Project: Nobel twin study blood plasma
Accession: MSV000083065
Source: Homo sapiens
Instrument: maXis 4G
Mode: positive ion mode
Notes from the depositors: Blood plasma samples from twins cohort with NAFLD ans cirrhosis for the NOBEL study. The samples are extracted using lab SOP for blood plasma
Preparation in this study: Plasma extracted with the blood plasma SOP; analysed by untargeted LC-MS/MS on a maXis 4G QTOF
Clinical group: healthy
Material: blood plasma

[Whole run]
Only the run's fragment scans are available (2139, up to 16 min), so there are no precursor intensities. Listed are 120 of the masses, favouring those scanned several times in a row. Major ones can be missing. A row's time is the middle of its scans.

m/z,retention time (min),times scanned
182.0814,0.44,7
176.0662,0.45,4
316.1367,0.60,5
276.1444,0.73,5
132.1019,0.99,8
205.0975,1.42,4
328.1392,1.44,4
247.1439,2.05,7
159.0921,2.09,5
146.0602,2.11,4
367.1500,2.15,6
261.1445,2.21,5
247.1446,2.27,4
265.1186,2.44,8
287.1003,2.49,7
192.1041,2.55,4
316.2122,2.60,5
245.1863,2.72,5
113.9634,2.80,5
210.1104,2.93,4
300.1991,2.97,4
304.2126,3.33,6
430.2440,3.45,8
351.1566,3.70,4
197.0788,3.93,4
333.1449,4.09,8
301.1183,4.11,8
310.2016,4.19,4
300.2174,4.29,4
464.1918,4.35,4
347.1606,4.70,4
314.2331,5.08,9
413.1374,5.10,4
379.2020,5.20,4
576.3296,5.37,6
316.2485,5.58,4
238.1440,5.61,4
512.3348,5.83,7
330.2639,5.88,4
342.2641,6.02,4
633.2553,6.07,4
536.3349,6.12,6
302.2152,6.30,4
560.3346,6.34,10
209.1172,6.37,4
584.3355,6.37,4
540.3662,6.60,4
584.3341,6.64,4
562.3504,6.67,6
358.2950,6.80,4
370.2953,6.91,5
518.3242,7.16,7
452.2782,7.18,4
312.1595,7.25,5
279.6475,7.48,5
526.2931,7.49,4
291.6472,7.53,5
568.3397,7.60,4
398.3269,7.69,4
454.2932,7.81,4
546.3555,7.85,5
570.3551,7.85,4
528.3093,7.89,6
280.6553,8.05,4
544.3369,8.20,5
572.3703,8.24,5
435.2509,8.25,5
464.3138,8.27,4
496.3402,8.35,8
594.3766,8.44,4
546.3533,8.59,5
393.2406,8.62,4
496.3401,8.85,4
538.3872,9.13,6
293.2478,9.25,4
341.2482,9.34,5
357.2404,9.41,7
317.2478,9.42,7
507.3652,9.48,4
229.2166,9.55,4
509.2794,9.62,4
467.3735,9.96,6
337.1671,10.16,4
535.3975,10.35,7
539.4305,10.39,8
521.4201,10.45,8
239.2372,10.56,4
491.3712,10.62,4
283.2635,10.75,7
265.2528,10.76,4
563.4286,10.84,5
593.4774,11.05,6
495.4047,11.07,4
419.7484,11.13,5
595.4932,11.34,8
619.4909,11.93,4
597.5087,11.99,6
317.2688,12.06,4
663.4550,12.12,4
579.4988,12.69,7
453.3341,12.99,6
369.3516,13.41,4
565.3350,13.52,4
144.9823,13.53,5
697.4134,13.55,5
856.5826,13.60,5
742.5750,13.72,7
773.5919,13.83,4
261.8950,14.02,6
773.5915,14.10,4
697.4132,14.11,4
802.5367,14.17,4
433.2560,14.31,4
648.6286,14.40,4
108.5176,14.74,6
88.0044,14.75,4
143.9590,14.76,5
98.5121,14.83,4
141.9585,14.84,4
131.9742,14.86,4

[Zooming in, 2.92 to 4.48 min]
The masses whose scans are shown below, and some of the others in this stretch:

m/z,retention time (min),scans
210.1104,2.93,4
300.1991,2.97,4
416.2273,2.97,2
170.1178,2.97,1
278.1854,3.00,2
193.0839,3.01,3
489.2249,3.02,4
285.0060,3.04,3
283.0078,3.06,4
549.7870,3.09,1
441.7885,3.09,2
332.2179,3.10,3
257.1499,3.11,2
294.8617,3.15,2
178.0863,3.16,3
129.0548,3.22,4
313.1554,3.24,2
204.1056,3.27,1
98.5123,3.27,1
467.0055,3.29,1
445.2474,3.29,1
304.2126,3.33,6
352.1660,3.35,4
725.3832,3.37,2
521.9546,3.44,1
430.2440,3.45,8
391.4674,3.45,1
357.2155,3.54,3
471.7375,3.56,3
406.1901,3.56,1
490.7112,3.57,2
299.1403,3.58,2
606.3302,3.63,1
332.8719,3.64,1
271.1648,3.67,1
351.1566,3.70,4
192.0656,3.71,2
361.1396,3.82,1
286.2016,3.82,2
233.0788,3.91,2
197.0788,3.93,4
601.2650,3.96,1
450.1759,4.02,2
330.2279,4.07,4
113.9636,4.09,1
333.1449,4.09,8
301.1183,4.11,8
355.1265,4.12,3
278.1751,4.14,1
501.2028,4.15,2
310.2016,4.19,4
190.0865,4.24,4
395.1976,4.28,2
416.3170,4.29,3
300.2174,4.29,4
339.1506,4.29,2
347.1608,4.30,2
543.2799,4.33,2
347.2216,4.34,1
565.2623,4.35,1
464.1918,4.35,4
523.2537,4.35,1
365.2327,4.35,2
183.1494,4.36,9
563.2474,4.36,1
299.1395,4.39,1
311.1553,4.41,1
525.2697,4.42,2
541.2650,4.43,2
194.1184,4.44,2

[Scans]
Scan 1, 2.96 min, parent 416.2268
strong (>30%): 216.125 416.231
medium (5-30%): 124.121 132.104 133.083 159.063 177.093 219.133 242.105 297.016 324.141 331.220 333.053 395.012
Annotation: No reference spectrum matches. Formula: undetermined.

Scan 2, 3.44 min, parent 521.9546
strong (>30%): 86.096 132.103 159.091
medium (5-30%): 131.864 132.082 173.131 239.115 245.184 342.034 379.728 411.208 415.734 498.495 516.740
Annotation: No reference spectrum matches. Formula: undetermined. Small ions: 132.103 C6H14NO2+, 86.096 C5H12N+.

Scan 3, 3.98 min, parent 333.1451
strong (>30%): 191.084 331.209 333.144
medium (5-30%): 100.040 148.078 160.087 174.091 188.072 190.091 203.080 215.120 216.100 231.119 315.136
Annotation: Best ion formula, uncertain: C17H21N2O5+. A better scan would help confirm this.

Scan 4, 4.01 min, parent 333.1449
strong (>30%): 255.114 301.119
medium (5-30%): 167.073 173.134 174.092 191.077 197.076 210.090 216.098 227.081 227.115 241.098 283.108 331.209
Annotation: Likely formula C17H20N2O5 ([M+H]+, ion C17H21N2O5+). Confidence 0.88.
Annotated peaks:
m/z 173.134 C13H17+
m/z 174.092 C11H12NO+
m/z 227.081 C13H11N2O2+
m/z 227.115 C11H17NO4+•
m/z 241.098 C14H13N2O2+
m/z 255.114 C15H15N2O2+
m/z 283.108 C16H15N2O3+
m/z 301.119 C16H17N2O4+

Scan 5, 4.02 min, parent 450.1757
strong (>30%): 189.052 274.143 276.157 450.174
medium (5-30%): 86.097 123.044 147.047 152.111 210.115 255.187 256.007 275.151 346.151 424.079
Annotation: Best ion formula, uncertain: C22H28NO9+.

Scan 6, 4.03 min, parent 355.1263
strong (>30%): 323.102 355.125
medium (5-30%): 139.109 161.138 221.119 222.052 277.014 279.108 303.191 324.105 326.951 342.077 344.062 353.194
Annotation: Elutes with scan 4, and the two masses fit one molecule, C17H20N2O5, as [M+H]+ there and [M+Na]+ here. So this ion is probably C17H20N2NaO5+.

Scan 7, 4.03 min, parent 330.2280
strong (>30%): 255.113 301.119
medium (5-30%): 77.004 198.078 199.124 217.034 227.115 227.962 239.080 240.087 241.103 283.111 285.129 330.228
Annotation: Best ion formula, uncertain: C17H32NO5+. A better scan would help confirm this. Some main peaks are unassigned, so the spectrum may be mixed.

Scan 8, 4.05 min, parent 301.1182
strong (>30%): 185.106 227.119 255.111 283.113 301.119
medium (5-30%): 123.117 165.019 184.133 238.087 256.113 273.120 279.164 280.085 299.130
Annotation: Best ion formula, uncertain: C16H17N2O4+.

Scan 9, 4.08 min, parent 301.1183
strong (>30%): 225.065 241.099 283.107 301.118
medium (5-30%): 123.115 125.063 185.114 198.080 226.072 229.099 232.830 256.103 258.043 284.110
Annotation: Likely formula C16H16N2O4 ([M+H]+, ion C16H17N2O4+).

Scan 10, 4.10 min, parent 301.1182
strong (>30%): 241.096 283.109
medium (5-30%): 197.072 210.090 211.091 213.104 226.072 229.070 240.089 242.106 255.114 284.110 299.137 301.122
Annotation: The ion is C16H17N2O4+. A better scan would help confirm this.

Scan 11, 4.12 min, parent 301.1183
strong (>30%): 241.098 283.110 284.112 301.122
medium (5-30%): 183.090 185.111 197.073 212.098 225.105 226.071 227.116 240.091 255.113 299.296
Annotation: The ion is C16H17N2O4+.

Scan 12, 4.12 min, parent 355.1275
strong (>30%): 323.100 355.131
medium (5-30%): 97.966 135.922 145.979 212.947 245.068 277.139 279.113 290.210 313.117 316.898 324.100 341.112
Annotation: Appears at about the same time as scan 4, and together they fit one molecule, C17H20N2O5, as [M+H]+ there and [M+Na]+ here. The ion is then C17H20N2NaO5+.
Annotated peaks:
m/z 279.113 C17H15N2O2+
m/z 313.117 C15H18N2NaO4+
m/z 323.100 C16H16N2NaO4+
m/z 341.112 C16H18N2NaO5+

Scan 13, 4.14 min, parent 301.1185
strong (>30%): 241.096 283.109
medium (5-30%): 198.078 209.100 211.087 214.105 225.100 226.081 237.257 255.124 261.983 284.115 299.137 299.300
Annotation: Best ion formula, uncertain: C16H17N2O4+.

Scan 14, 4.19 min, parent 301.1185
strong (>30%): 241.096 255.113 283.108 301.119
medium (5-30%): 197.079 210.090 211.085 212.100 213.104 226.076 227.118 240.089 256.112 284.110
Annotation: Likely formula C16H16N2O4 ([M+H]+, ion C16H17N2O4+). Confidence 0.87.
Annotated peaks:
m/z 227.118 C14H15N2O+
m/z 240.089 C14H12N2O2+•
m/z 241.096 C14H13N2O2+
m/z 255.113 C15H15N2O2+
m/z 283.108 C16H15N2O3+
m/z 301.119 C16H17N2O4+ precursor

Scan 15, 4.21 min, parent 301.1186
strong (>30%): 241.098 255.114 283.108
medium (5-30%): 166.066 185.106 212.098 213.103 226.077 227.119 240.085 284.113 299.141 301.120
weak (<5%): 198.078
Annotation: Likely formula C16H16N2O4 ([M+H]+, ion C16H17N2O4+). Confidence 0.88.
Annotated peaks:
m/z 166.066 C12H8N+
m/z 213.103 C13H13N2O+
m/z 227.119 C14H15N2O+
m/z 241.098 C14H13N2O2+
m/z 255.114 C15H15N2O2+
m/z 283.108 C16H15N2O3+
m/z 301.120 C16H17N2O4+ precursor

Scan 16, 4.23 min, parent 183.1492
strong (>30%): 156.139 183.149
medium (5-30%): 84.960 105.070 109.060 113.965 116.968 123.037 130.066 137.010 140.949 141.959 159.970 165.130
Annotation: Best ion formula, uncertain: C10H19N2O+. Confidence 0.55.
Annotated peaks:
m/z 105.070 C8H9+
m/z 156.139 C9H18NO+
m/z 183.149 C10H19N2O+ precursor

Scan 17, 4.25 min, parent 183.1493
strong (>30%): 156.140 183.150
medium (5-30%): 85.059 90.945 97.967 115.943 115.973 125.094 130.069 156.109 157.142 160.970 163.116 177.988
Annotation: The ion is C10H19N2O+. A better scan would help confirm this. Some main peaks are unassigned, so the spectrum may be mixed.

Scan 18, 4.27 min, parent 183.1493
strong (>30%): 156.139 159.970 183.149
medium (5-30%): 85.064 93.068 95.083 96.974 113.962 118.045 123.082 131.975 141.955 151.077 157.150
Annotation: Likely formula C10H18N2O ([M+H]+, ion C10H19N2O+). A better scan would help confirm this. Confidence 0.86.
Annotated peaks:
m/z 156.139 C9H18NO+
m/z 183.149 C10H19N2O+ precursor

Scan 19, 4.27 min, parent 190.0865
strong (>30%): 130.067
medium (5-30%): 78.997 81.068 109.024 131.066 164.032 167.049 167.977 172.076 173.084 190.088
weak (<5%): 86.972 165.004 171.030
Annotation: Likely formula C11H11NO2 ([M+H]+, ion C11H12NO2+). Some main peaks are unassigned, so the spectrum may be mixed.

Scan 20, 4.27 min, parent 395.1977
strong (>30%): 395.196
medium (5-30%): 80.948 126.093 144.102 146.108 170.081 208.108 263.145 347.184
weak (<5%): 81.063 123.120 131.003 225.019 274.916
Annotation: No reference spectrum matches. Formula: undetermined. Small ions: 170.081 C8H12NO3+, 144.102 C7H14NO2+.

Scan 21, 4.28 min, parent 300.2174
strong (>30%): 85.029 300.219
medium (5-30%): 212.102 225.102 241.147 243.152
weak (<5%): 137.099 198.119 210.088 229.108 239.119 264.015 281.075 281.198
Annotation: Best ion formula, uncertain: C16H30NO4+. Confidence 0.80.
Annotated peaks:
m/z 85.029 C4H5O2+
m/z 300.219 C16H30NO4+ precursor

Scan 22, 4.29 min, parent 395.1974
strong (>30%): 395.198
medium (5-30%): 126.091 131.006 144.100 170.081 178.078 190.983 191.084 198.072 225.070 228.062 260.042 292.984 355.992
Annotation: Best ion formula, uncertain: C23H27N2O4+.

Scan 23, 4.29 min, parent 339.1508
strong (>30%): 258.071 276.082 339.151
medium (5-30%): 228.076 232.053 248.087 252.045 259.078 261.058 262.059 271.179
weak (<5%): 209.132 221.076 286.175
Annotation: Best ion formula, uncertain: C20H20FN2O2+. Confidence 0.74.
Annotated peaks:
m/z 221.076 C16H10F+
m/z 248.087 C17H11FN+
m/z 252.045 C15H7FNO2+
m/z 258.071 C18H9FN+
m/z 261.058 C17H8FNO+•
m/z 276.082 C18H11FNO+
m/z 339.151 C20H20FN2O2+ precursor
Structure candidates for C20H19FN2O2 [M+H]+, most likely first:
CN(C)CCCC1(c2ccc(F)cc2)OC(=O)c2cc(C#N)ccc21 (0.54)
other (0.46)

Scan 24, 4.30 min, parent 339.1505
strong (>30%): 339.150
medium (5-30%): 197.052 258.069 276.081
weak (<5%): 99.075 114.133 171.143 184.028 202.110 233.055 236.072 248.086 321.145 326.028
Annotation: Best ion formula, uncertain: C20H20FN2O2+.

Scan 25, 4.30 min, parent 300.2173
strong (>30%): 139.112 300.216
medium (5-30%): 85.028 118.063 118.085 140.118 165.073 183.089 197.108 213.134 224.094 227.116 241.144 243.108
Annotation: Best ion formula, uncertain: C16H30NO4+.

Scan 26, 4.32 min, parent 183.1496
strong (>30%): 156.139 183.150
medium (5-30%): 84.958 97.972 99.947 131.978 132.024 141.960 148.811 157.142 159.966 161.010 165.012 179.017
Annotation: Likely formula C10H18N2O ([M+H]+, ion C10H19N2O+). A better scan would help confirm this. Confidence 0.86.
Annotated peaks:
m/z 156.139 C9H18NO+
m/z 183.150 C10H19N2O+ precursor

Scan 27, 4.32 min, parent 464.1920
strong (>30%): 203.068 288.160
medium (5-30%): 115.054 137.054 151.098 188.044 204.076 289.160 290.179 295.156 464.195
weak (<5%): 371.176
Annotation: Best ion formula, uncertain: C23H30NO9+. A better scan would help confirm this. Confidence 0.79.
Annotated peaks:
m/z 115.054 C9H7+
m/z 151.098 C6H15O4+
m/z 288.160 C17H22NO3+
m/z 289.160 C21H21O+
m/z 464.195 C23H30NO9+ precursor

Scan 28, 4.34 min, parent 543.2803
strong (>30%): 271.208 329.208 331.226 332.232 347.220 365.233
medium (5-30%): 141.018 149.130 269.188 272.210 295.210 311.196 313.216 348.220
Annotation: The ion is C27H43O11+. A better scan would help confirm this.

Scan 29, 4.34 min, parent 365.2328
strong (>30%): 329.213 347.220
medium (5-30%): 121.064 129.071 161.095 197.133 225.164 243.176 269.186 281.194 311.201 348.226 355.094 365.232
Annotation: The ion is C21H33O5+.

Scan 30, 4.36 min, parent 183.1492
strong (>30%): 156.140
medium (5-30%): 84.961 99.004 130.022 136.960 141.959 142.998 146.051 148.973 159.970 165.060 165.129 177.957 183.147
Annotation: The ion is C10H19N2O+. A better scan would help confirm this.

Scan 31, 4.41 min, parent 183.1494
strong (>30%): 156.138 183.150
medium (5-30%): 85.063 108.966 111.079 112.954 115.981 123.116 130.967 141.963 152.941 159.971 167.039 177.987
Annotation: Likely formula C10H18N2O ([M+H]+, ion C10H19N2O+). A better scan would help confirm this. Confidence 0.86.
Annotated peaks:
m/z 123.116 C9H15+
m/z 156.138 C9H18NO+
m/z 183.150 C10H19N2O+ precursor

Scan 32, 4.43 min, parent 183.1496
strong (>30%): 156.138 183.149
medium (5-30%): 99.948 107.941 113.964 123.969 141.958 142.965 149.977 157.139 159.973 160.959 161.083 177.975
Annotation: Likely formula C10H18N2O ([M+H]+, ion C10H19N2O+). Confidence 0.87.
Annotated peaks:
m/z 156.138 C9H18NO+
m/z 183.149 C10H19N2O+ precursor

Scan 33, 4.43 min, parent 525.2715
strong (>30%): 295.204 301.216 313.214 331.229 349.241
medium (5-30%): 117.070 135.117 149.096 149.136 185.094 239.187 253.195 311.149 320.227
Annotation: Best ion formula, uncertain: C27H41O10+. A better scan would help confirm this.

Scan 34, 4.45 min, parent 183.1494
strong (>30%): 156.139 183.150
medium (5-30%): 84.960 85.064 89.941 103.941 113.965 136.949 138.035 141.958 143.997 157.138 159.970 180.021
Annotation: Best ion formula, uncertain: C10H19N2O+. Confidence 0.55.
Annotated peaks:
m/z 85.064 C5H9O+
m/z 156.139 C9H18NO+
m/z 183.150 C10H19N2O+ precursor

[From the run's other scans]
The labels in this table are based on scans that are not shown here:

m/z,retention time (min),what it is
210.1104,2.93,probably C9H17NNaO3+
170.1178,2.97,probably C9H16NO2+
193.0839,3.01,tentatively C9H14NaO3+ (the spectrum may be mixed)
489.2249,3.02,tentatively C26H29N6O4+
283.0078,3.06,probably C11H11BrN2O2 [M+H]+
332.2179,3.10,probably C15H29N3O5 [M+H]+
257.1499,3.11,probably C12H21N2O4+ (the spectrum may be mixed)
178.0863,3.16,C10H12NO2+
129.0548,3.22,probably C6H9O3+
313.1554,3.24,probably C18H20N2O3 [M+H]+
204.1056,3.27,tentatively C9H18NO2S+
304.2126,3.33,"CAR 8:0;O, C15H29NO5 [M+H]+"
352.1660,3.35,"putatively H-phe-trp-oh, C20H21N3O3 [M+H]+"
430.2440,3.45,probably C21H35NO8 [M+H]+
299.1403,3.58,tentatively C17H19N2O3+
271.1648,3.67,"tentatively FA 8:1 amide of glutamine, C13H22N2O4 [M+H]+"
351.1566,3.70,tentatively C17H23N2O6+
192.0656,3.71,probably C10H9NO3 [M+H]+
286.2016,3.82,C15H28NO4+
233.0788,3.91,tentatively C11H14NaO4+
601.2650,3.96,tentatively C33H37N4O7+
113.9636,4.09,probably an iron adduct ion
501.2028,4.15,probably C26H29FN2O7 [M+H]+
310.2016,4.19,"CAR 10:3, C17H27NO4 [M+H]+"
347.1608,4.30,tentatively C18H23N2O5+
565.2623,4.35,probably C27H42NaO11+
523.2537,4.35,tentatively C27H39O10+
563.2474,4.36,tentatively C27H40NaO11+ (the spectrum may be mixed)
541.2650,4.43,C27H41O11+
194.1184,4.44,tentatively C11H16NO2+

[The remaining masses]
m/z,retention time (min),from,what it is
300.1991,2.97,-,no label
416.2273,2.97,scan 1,no label
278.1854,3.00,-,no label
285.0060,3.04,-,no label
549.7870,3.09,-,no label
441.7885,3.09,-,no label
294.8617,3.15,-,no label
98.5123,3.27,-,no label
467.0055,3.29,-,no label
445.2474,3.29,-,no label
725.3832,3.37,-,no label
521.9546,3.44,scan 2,no label
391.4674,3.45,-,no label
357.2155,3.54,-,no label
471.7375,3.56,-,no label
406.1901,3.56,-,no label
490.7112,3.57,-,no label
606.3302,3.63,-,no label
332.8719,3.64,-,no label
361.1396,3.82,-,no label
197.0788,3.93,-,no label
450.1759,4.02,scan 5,tentatively C22H28NO9+
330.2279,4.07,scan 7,tentatively C17H32NO5+ (the spectrum may be mixed)
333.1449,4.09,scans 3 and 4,probably C17H20N2O5 [M+H]+
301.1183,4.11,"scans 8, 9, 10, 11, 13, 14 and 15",probably C16H16N2O4 [M+H]+
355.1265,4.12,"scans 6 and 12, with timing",probably [M+Na]+ of the molecule that gives 333.1449 (C17H20N2O5)
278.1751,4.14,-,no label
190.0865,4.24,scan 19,probably C11H11NO2 [M+H]+ (the spectrum may be mixed)
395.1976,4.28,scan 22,tentatively C23H27N2O4+
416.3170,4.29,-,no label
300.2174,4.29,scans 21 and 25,tentatively C16H30NO4+
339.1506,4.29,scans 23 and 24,tentatively C20H20FN2O2+
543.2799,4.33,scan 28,probably C27H43O11+
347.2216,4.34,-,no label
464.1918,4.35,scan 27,tentatively C23H30NO9+
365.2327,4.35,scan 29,probably C21H33O5+
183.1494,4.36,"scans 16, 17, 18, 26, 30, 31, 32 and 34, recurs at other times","probably C10H18N2O [M+H]+ (perhaps background, or a peak's tail)"
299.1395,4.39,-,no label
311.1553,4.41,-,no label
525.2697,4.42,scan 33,tentatively C27H41O10+

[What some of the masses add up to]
- At 4.09 min, 2 masses probably come from one molecule, C17H20N2O5: 333.1449 [M+H]+ and 355.1265 [M+Na]+.